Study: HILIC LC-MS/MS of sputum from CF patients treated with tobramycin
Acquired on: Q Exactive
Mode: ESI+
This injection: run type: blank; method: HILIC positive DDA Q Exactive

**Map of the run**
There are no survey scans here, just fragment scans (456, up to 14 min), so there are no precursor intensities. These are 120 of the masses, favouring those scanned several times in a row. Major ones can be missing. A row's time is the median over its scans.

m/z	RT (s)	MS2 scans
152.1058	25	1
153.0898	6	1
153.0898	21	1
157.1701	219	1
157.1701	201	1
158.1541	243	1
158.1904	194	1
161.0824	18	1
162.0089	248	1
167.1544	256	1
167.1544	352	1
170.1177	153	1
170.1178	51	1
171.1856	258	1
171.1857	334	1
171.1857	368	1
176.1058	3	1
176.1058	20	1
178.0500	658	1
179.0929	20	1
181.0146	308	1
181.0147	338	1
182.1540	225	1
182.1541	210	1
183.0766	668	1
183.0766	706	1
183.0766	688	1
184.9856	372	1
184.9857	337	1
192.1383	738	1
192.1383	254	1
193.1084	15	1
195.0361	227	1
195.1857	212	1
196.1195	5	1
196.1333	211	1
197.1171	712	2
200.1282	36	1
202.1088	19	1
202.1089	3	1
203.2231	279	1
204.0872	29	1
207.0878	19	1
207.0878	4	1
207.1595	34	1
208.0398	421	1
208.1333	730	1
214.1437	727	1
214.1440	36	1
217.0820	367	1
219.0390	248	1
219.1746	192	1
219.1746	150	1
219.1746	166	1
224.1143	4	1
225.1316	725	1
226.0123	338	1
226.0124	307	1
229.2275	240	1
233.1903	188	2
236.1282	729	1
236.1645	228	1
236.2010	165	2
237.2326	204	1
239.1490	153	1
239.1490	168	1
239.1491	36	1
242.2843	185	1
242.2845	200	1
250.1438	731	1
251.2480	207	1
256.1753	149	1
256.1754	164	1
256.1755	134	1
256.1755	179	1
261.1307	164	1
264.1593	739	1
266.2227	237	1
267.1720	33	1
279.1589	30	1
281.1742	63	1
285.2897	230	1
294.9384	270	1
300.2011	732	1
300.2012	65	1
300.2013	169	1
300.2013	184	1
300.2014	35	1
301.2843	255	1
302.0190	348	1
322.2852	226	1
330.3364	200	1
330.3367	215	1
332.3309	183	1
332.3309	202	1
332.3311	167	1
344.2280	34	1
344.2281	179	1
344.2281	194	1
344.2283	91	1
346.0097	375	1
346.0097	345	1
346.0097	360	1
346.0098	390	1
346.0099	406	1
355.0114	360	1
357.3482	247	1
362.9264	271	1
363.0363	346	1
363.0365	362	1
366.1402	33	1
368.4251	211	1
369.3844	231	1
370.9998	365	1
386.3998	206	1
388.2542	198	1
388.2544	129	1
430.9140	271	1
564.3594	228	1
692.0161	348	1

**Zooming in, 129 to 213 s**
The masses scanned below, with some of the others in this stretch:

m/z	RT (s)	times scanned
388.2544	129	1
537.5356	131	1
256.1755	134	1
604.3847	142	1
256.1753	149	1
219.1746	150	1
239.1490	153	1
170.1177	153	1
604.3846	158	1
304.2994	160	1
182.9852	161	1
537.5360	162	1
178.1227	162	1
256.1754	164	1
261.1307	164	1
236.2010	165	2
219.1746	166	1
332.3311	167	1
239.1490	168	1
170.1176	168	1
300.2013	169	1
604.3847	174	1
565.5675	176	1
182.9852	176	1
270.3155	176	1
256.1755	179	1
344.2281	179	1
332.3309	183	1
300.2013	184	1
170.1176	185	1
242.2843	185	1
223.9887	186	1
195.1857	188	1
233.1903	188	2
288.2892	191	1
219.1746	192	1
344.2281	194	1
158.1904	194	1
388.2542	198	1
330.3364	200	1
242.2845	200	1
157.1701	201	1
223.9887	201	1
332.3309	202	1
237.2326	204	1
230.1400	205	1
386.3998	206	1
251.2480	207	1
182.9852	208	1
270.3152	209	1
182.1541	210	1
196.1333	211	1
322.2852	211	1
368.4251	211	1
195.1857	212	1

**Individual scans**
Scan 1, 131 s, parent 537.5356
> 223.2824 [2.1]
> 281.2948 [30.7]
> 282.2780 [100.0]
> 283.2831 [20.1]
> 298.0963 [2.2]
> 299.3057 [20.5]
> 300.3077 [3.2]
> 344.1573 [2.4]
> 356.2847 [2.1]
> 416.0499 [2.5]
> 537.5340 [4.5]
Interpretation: Likely formula C34H68N2O2 ([M+H]+, ion C34H69N2O2+). (p = 1.00). Likely class: Fatty Acyls.
Chance of each structure for C34H68N2O2 [M+H]+:
N-[2-(hexadecanoylamino)ethyl]hexadecanamide, CCCCCCCCCCCCCCCC(=O)NCCNC(=O)CCCCCCCCCCCCCCC, p=0.61
other, p=0.39
Assigned peaks:
537.5340 C34H69N2O2+ precursor
299.3057 C18H39N2O+
282.2780 C18H36NO+
281.2948 C18H37N2+

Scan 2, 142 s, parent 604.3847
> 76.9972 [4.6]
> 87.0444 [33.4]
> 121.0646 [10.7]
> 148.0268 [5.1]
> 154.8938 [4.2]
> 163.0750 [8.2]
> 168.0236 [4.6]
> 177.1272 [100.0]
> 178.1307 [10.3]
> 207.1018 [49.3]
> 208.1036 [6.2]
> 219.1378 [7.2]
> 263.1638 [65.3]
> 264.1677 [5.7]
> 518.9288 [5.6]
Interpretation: [M+NH4]+ of C34H50O8, probably Cc1cc(CCC(=O)OCCOCCOCCOC(=O)CCc2cc(C)c(O)c(C(C)(C)C)c2)cc(C(C)(C)C)c1O. (p = 0.85). Likely class: Benzene and substituted derivatives.
Chance of each structure for C34H50O8 [M+NH4]+:
Cc1cc(CCC(=O)OCCOCCOCCOC(=O)CCc2cc(C)c(O)c(C(C)(C)C)c2)cc(C(C)(C)C)c1O, p=0.85
other, p=0.15
Assigned peaks:
263.1638 C16H23O3+ (piece *CCOC(=O)CCc1cc(C)c(O)c(C(C)(C)C)c1)
219.1378 C14H19O2+ (piece *C(=O)CCc1cc(C)c(O)c(C(C)(C)C)c1)
207.1018 C12H15O3+
177.1272 C12H17O+ (piece *Cc1cc(C)c(O)c(C(C)(C)C)c1)
163.0750 C10H11O2+
121.0646 C8H9O+
87.0444 C4H7O2+

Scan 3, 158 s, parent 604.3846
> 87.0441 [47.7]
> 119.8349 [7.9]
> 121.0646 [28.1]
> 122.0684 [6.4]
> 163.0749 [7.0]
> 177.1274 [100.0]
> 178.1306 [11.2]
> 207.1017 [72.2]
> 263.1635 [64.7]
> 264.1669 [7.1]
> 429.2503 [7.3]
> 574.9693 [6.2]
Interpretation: [M+NH4]+ of C34H50O8, probably Cc1cc(CCC(=O)OCCOCCOCCOC(=O)CCc2cc(C)c(O)c(C(C)(C)C)c2)cc(C(C)(C)C)c1O. (p = 0.85). Likely class: Benzene and substituted derivatives.
Chance of each structure for C34H50O8 [M+NH4]+:
Cc1cc(CCC(=O)OCCOCCOCCOC(=O)CCc2cc(C)c(O)c(C(C)(C)C)c2)cc(C(C)(C)C)c1O, p=0.85
other, p=0.15
Assigned peaks:
263.1635 C16H23O3+ (piece *CCOC(=O)CCc1cc(C)c(O)c(C(C)(C)C)c1)
207.1017 C12H15O3+
177.1274 C12H17O+ (piece *Cc1cc(C)c(O)c(C(C)(C)C)c1)
163.0749 C10H11O2+
121.0646 C8H9O+
87.0441 C4H7O2+

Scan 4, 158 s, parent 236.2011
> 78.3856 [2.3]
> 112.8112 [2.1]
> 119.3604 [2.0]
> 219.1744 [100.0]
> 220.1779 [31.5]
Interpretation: Ion formula C15H26NO+; adduct and structure open. (p = 1.00).
Assigned peaks:
219.1744 C15H23O+ (loss of NH3)

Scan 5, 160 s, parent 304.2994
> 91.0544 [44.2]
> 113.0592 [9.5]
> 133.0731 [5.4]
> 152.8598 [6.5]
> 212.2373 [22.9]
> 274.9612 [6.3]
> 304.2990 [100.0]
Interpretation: [M]+ of C21H38N; a weak lead is Benzododecinium, CCCCCCCCCCCC[N+](C)(C)Cc1ccccc1 or something close to it. (p = 0.54). Likely class: Benzene and substituted derivatives.
Assigned peaks:
304.2990 C21H38N+ precursor
212.2373 C14H30N+ (loss of C7H8)
91.0544 C7H7+

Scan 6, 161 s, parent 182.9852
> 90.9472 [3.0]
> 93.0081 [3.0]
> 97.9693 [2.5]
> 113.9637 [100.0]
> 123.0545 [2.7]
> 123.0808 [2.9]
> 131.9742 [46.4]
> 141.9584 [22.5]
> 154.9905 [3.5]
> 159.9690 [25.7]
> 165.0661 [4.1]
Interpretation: Likely inorganic or metal-containing ion. (p = 0.80)

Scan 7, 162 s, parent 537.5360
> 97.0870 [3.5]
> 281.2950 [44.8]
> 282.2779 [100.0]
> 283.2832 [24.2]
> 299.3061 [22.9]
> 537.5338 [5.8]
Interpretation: Likely formula C34H68N2O2 ([M+H]+, ion C34H69N2O2+).

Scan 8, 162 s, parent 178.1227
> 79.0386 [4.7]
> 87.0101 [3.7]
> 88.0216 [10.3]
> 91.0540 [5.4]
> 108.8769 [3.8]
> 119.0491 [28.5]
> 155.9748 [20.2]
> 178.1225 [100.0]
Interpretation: Ion formula C11H16NO+; adduct and structure open.

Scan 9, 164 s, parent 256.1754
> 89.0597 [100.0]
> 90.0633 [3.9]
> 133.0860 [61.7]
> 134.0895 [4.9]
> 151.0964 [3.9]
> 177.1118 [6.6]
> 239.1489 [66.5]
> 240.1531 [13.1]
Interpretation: [M+NH4]+ of C10H22O6; probably pentaethylene glycol, OCCOCCOCCOCCOCCO or a near isomer. (p = 0.74). Likely class: Organooxygen compounds.
Chance of each structure for C10H22O6 [M+NH4]+:
pentaethylene glycol, OCCOCCOCCOCCOCCO, p=0.45
other, p=0.55
Assigned peaks:
239.1489 C10H23O6+ (loss of NH3)
177.1118 C8H17O4+
133.0860 C6H13O3+
89.0597 C4H9O2+

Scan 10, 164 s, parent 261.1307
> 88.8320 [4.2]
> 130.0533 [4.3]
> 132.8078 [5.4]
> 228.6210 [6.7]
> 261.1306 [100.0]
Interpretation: Appears at about the same time as scan 9, and the two masses fit one molecule, C10H22O6, as [M+NH4]+ there and [M+Na]+ here. That would make the ion C10H22NaO6+.

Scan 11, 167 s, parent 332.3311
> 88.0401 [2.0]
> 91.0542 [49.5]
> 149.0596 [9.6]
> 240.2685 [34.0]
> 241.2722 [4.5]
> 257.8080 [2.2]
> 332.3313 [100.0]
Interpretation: Ion formula C23H42N+; adduct and structure open. (p = 1.00). Likely class: Benzene and substituted derivatives.
Assigned peaks:
332.3313 C23H42N+ precursor
240.2685 C16H34N+ (loss of C7H8)
91.0542 C7H7+

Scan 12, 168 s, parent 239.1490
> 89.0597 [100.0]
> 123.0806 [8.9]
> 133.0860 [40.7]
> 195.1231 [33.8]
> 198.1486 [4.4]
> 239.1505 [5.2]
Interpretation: Elutes with scan 9, and the two masses fit one molecule, C10H22O6, as [M+NH4]+ there and [M+H]+ here. Tentatively pentaethylene glycol, OCCOCCOCCOCCOCCO (C10H22O6, [M+H]+). (p = 0.68). Likely class: Organooxygen compounds.
Chance of each structure for C10H22O6 [M+H]+:
pentaethylene glycol, OCCOCCOCCOCCOCCO, p=0.68
4-[2-[2-(2-hydroxyethoxy)ethoxy]ethoxy]butane-1,3-diol, OCCOCCOCCOCC(O)CCO, p=0.04
other, p=0.28
Assigned peaks:
239.1505 C10H23O6+ precursor
195.1231 C8H19O5+ (loss of C2H4O)
133.0860 C6H13O3+
123.0806 C8H11O+
89.0597 C4H9O2+

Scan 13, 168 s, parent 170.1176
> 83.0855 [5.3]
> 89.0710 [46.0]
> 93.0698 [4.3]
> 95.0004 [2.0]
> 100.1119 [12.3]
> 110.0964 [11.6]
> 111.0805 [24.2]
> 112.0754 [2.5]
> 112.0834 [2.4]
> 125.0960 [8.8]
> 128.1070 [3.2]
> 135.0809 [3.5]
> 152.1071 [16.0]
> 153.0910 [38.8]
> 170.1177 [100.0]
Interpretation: Likely formula C9H15NO2 ([M+H]+, ion C9H16NO2+). (p = 0.84).
Assigned peaks:
170.1177 C9H16NO2+ precursor
153.0910 C9H13O2+ (loss of NH3)
152.1071 C9H14NO+ (loss of H2O)
135.0809 C9H11O+ (loss of H2O + NH3)
128.1070 C7H14NO+ (loss of C2H2O)
125.0960 C8H13O+ (loss of CH3NO)
112.0754 C6H10NO+ (loss of C3H6O)
111.0805 C7H11O+ (loss of C2H5NO)
110.0964 C7H12N+ (loss of C2H4O2)
100.1119 C6H14N+ (loss of C3H2O2)
93.0698 C7H9+ (loss of C2H7NO2)
83.0855 C6H11+ (loss of C3H5NO2)

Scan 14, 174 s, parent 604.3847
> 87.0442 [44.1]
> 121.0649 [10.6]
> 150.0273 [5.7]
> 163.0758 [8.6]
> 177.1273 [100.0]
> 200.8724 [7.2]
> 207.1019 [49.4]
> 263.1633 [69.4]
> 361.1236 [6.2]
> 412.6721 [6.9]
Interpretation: [M+NH4]+ of C34H50O8, probably Cc1cc(CCC(=O)OCCOCCOCCOC(=O)CCc2cc(C)c(O)c(C(C)(C)C)c2)cc(C(C)(C)C)c1O. (p = 0.84). Likely class: Benzene and substituted derivatives.
Chance of each structure for C34H50O8 [M+NH4]+:
Cc1cc(CCC(=O)OCCOCCOCCOC(=O)CCc2cc(C)c(O)c(C(C)(C)C)c2)cc(C(C)(C)C)c1O, p=0.84
other, p=0.16
Assigned peaks:
263.1633 C16H23O3+ (piece *CCOC(=O)CCc1cc(C)c(O)c(C(C)(C)C)c1)
207.1019 C12H15O3+
177.1273 C12H17O+ (piece *Cc1cc(C)c(O)c(C(C)(C)C)c1)
163.0758 C10H11O2+
121.0649 C8H9O+
87.0442 C4H7O2+

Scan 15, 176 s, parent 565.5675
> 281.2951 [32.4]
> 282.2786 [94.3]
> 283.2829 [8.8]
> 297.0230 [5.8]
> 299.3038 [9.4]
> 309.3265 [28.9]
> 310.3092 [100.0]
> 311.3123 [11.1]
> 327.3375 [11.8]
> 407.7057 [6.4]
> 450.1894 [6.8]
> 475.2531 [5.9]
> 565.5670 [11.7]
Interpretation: Likely formula C36H72N2O2 ([M+H]+, ion C36H73N2O2+). (p = 0.99). Likely class: Fatty Acyls.
Chance of each structure for C36H72N2O2 [M+H]+:
N-[2-(hexadecanoylamino)ethyl]octadecanamide, CCCCCCCCCCCCCCCCCC(=O)NCCNC(=O)CCCCCCCCCCCCCCC, p=0.56
other, p=0.44
Assigned peaks:
565.5670 C36H73N2O2+ precursor
327.3375 C20H43N2O+
310.3092 C20H40NO+
309.3265 C20H41N2+
282.2786 C18H36NO+
281.2951 C18H37N2+

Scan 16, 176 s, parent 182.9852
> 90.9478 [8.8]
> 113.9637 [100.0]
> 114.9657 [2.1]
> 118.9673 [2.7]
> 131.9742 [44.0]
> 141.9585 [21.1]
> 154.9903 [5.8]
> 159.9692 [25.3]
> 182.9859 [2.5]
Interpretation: Likely inorganic or metal-containing ion. (p = 0.80)

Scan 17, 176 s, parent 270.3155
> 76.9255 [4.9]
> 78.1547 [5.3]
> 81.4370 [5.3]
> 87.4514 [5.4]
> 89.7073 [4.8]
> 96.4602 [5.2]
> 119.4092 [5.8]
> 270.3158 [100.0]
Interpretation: Ion formula probably C18H40N+. This scan alone may not settle the call.

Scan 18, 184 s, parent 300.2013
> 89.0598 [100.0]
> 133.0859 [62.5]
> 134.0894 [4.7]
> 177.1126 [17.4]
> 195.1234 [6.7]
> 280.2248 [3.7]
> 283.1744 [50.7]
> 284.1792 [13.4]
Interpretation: [M+NH4]+ of C12H26O7, probably Hexaethylene glycol, OCCOCCOCCOCCOCCOCCO. (p = 0.72). Likely class: Organooxygen compounds.
Chance of each structure for C12H26O7 [M+NH4]+:
Hexaethylene glycol, OCCOCCOCCOCCOCCOCCO, p=0.72
other, p=0.28
Assigned peaks:
283.1744 C12H27O7+ (loss of NH3)
195.1234 C8H19O5+ (piece *OCCOCCOCCOCCO)
133.0859 C6H13O3+ (piece *CCOCCOCCO)
89.0598 C4H9O2+ (piece *CCOCCO)

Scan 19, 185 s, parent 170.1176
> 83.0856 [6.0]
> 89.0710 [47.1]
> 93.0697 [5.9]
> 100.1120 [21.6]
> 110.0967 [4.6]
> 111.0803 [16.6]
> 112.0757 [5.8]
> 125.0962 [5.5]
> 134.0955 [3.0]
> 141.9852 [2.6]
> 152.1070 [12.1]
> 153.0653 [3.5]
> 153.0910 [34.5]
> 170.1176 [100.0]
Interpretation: Likely formula C9H15NO2 ([M+H]+, ion C9H16NO2+). (p = 0.84).
Assigned peaks:
170.1176 C9H16NO2+ precursor
153.0910 C9H13O2+ (loss of NH3)
152.1070 C9H14NO+ (loss of H2O)
134.0955 C9H12N+ (loss of 2 H2O)
125.0962 C8H13O+ (loss of CH3NO)
112.0757 C6H10NO+ (loss of C3H6O)
111.0803 C7H11O+ (loss of C2H5NO)
110.0967 C7H12N+ (loss of C2H4O2)
100.1120 C6H14N+ (loss of C3H2O2)
93.0697 C7H9+ (loss of C2H7NO2)
83.0856 C6H11+ (loss of C3H5NO2)

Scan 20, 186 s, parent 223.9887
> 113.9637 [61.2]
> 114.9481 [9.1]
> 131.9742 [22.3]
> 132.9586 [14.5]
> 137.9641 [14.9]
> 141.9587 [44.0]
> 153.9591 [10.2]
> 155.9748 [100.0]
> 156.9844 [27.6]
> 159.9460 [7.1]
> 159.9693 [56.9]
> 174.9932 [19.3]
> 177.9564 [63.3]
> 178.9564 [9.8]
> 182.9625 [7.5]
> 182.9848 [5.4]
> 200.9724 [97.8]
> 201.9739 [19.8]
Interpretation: Likely inorganic or metal-containing ion. (p = 0.80)

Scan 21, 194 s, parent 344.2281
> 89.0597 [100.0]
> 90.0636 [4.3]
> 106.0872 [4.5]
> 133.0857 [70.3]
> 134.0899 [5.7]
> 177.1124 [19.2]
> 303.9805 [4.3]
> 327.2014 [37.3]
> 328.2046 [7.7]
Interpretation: Tentatively heptaethylene glycol, OCCOCCOCCOCCOCCOCCOCCO (C14H30O8, [M+NH4]+). (p = 0.67). Likely class: Organooxygen compounds.
Chance of each structure for C14H30O8 [M+NH4]+:
heptaethylene glycol, OCCOCCOCCOCCOCCOCCOCCO, p=0.67
other, p=0.33
Assigned peaks:
327.2014 C14H31O8+ (loss of NH3)
177.1124 C8H17O4+
133.0857 C6H13O3+
89.0597 C4H9O2+

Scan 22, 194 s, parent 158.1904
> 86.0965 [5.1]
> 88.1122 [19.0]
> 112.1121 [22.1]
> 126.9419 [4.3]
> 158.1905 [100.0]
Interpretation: Ion formula C10H24N+; adduct and structure open.

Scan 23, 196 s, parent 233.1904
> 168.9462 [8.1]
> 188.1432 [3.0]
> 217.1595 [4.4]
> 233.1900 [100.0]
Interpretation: Ion formula probably C16H25O+. This scan alone may not settle the call.

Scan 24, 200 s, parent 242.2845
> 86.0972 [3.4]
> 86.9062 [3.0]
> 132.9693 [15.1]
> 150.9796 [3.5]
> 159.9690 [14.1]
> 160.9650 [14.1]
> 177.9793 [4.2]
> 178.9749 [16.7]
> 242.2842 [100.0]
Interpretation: Likely inorganic or metal-containing ion. (p = 0.80)

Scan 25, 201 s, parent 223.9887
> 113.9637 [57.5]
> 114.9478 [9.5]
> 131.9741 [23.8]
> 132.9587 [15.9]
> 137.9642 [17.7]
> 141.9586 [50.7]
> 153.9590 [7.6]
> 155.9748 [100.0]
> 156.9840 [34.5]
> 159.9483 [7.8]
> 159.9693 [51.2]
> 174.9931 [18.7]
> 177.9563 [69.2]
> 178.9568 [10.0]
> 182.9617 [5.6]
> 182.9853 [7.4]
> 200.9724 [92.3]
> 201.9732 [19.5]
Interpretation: Likely inorganic or metal-containing ion. (p = 0.80)

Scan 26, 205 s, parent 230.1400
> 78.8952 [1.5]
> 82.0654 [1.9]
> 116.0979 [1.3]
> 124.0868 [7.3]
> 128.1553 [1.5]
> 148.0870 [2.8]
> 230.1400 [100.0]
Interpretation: Ion formula C12H16N5+; adduct and structure open. (p = 0.91).
Assigned peaks:
230.1400 C12H16N5+ precursor
148.0870 C8H10N3+ (loss of C4H6N2)
124.0868 C6H10N3+
82.0654 C5H8N+

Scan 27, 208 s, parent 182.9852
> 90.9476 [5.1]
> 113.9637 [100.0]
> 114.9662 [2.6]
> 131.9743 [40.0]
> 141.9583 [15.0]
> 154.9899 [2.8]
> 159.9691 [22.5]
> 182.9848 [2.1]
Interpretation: Likely inorganic or metal-containing ion. (p = 0.80)

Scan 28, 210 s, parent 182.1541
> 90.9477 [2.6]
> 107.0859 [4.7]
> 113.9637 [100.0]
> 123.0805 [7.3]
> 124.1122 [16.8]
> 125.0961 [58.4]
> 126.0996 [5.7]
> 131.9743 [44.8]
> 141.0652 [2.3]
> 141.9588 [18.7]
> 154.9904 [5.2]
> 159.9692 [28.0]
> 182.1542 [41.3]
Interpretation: Likely formula C11H19NO ([M+H]+, ion C11H20NO+). Much of the strong signal is not assigned to this ion.

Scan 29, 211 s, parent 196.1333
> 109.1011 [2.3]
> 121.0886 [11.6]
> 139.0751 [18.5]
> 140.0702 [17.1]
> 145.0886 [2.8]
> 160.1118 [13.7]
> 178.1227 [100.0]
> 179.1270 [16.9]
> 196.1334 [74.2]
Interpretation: Ion formula C11H18NO2+; adduct and structure open. (p = 1.00).
Assigned peaks:
196.1334 C11H18NO2+ precursor
178.1227 C11H16NO+ (loss of H2O)
160.1118 C11H14N+ (loss of 2 H2O)
140.0702 C7H10NO2+ (loss of C4H8)
139.0751 C8H11O2+ (loss of C3H7N)
121.0886 C8H11N+•

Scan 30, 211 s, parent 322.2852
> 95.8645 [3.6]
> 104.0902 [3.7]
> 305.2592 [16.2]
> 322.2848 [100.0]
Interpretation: Likely formula C19H35N3O ([M+H]+, ion C19H36N3O+). (p = 0.86).
Chance of each structure for C19H35N3O [M+H]+:
CC(C)CN1CCC(CNC(=O)C2CC3CCCC(C2)C3N)C1, p=0.07
CCCN1CCC(CNC(=O)C2CC3CCCC(C2)C3N)CC1, p=0.03
CC1(N)CCCCC1C(=O)NC1CCN(C2CCCCC2)CC1, p=0.03
other, p=0.87
Assigned peaks:
322.2848 C19H36N3O+ precursor
305.2592 C19H33N2O+ (loss of NH3)

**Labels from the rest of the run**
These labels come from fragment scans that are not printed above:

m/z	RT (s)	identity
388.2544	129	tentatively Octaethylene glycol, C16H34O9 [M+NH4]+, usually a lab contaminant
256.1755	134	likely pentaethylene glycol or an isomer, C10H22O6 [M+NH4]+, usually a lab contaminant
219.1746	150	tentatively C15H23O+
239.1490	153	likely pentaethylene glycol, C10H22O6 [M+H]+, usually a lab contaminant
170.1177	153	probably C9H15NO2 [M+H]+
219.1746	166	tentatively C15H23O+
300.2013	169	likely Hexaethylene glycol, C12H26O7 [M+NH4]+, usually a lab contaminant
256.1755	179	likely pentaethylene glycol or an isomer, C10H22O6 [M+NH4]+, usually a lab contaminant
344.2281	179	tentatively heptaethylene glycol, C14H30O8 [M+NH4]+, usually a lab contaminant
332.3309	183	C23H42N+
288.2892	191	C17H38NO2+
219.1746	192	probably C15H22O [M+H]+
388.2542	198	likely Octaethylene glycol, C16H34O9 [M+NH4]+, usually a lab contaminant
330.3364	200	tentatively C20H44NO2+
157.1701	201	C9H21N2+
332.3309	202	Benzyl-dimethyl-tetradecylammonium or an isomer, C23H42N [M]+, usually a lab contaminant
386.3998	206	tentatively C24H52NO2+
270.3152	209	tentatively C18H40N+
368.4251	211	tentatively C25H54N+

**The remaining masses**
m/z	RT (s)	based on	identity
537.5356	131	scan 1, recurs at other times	probably C34H68N2O2 [M+H]+ (perhaps background, or a peak's tail)
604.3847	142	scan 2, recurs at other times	likely Cc1cc(CCC(=O)OCCOCCOCCOC(=O)CCc2cc(C)c(O)c(C(C)(C)C)c2)cc(C(C)(C)C)c1O, C34H50O8 [M+NH4]+, usually a lab contaminant (perhaps background, or a peak's tail)
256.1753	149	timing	probably [M+NH4]+ of the molecule that gives 239.1490 (likely pentaethylene glycol), usually a lab contaminant
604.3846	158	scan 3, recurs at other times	likely Cc1cc(CCC(=O)OCCOCCOCCOC(=O)CCc2cc(C)c(O)c(C(C)(C)C)c2)cc(C(C)(C)C)c1O, C34H50O8 [M+NH4]+, usually a lab contaminant (perhaps background, or a peak's tail)
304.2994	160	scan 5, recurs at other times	tentatively Benzododecinium or an isomer, C21H38N [M]+, usually a lab contaminant (perhaps background, or a peak's tail)
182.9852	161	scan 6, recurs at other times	probably an inorganic or metal-containing ion (perhaps background, or a peak's tail)
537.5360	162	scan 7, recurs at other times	probably C34H68N2O2 [M+H]+ (perhaps background, or a peak's tail)
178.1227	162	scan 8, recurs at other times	probably C11H16NO+ (perhaps background, or a peak's tail)
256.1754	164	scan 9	likely pentaethylene glycol or an isomer, C10H22O6 [M+NH4]+, usually a lab contaminant
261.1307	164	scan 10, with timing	probably [M+Na]+ of the molecule that gives 256.1754 (likely pentaethylene glycol or an isomer), usually a lab contaminant
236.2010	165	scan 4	C15H26NO+
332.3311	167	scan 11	C23H42N+
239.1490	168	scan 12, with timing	probably [M+H]+ of the molecule that gives 256.1754 (likely pentaethylene glycol or an isomer), usually a lab contaminant
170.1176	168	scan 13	probably C9H15NO2 [M+H]+
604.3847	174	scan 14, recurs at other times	likely Cc1cc(CCC(=O)OCCOCCOCCOC(=O)CCc2cc(C)c(O)c(C(C)(C)C)c2)cc(C(C)(C)C)c1O, C34H50O8 [M+NH4]+, usually a lab contaminant (perhaps background, or a peak's tail)
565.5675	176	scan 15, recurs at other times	probably C36H72N2O2 [M+H]+ (perhaps background, or a peak's tail)
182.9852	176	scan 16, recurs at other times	probably an inorganic or metal-containing ion (perhaps background, or a peak's tail)
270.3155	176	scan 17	tentatively C18H40N+
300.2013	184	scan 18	likely Hexaethylene glycol, C12H26O7 [M+NH4]+, usually a lab contaminant
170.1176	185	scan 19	probably C9H15NO2 [M+H]+
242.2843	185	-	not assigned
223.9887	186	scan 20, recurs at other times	probably an inorganic or metal-containing ion (perhaps background, or a peak's tail)
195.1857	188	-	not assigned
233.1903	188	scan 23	tentatively C16H25O+
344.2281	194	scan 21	tentatively heptaethylene glycol, C14H30O8 [M+NH4]+, usually a lab contaminant
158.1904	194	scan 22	probably C10H24N+
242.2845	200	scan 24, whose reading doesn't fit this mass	not assigned
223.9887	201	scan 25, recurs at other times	probably an inorganic or metal-containing ion (perhaps background, or a peak's tail)
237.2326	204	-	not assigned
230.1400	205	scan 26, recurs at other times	C12H16N5+ (perhaps background, or a peak's tail)
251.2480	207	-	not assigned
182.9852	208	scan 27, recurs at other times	probably an inorganic or metal-containing ion (perhaps background, or a peak's tail)
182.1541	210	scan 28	probably C11H19NO [M+H]+ (the spectrum may be mixed)
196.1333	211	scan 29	C11H18NO2+
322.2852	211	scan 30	probably C19H35N3O [M+H]+
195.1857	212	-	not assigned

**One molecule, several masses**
- At 153 s, 2 masses probably come from one molecule, likely pentaethylene glycol (C10H22O6), usually a lab contaminant: 239.1490 [M+H]+ and 256.1753 [M+NH4]+.
- At 164 s, 3 masses probably come from one molecule, likely pentaethylene glycol or an isomer (C10H22O6), usually a lab contaminant: 256.1754 [M+NH4]+, 239.1490 [M+H]+ and 261.1307 [M+Na]+.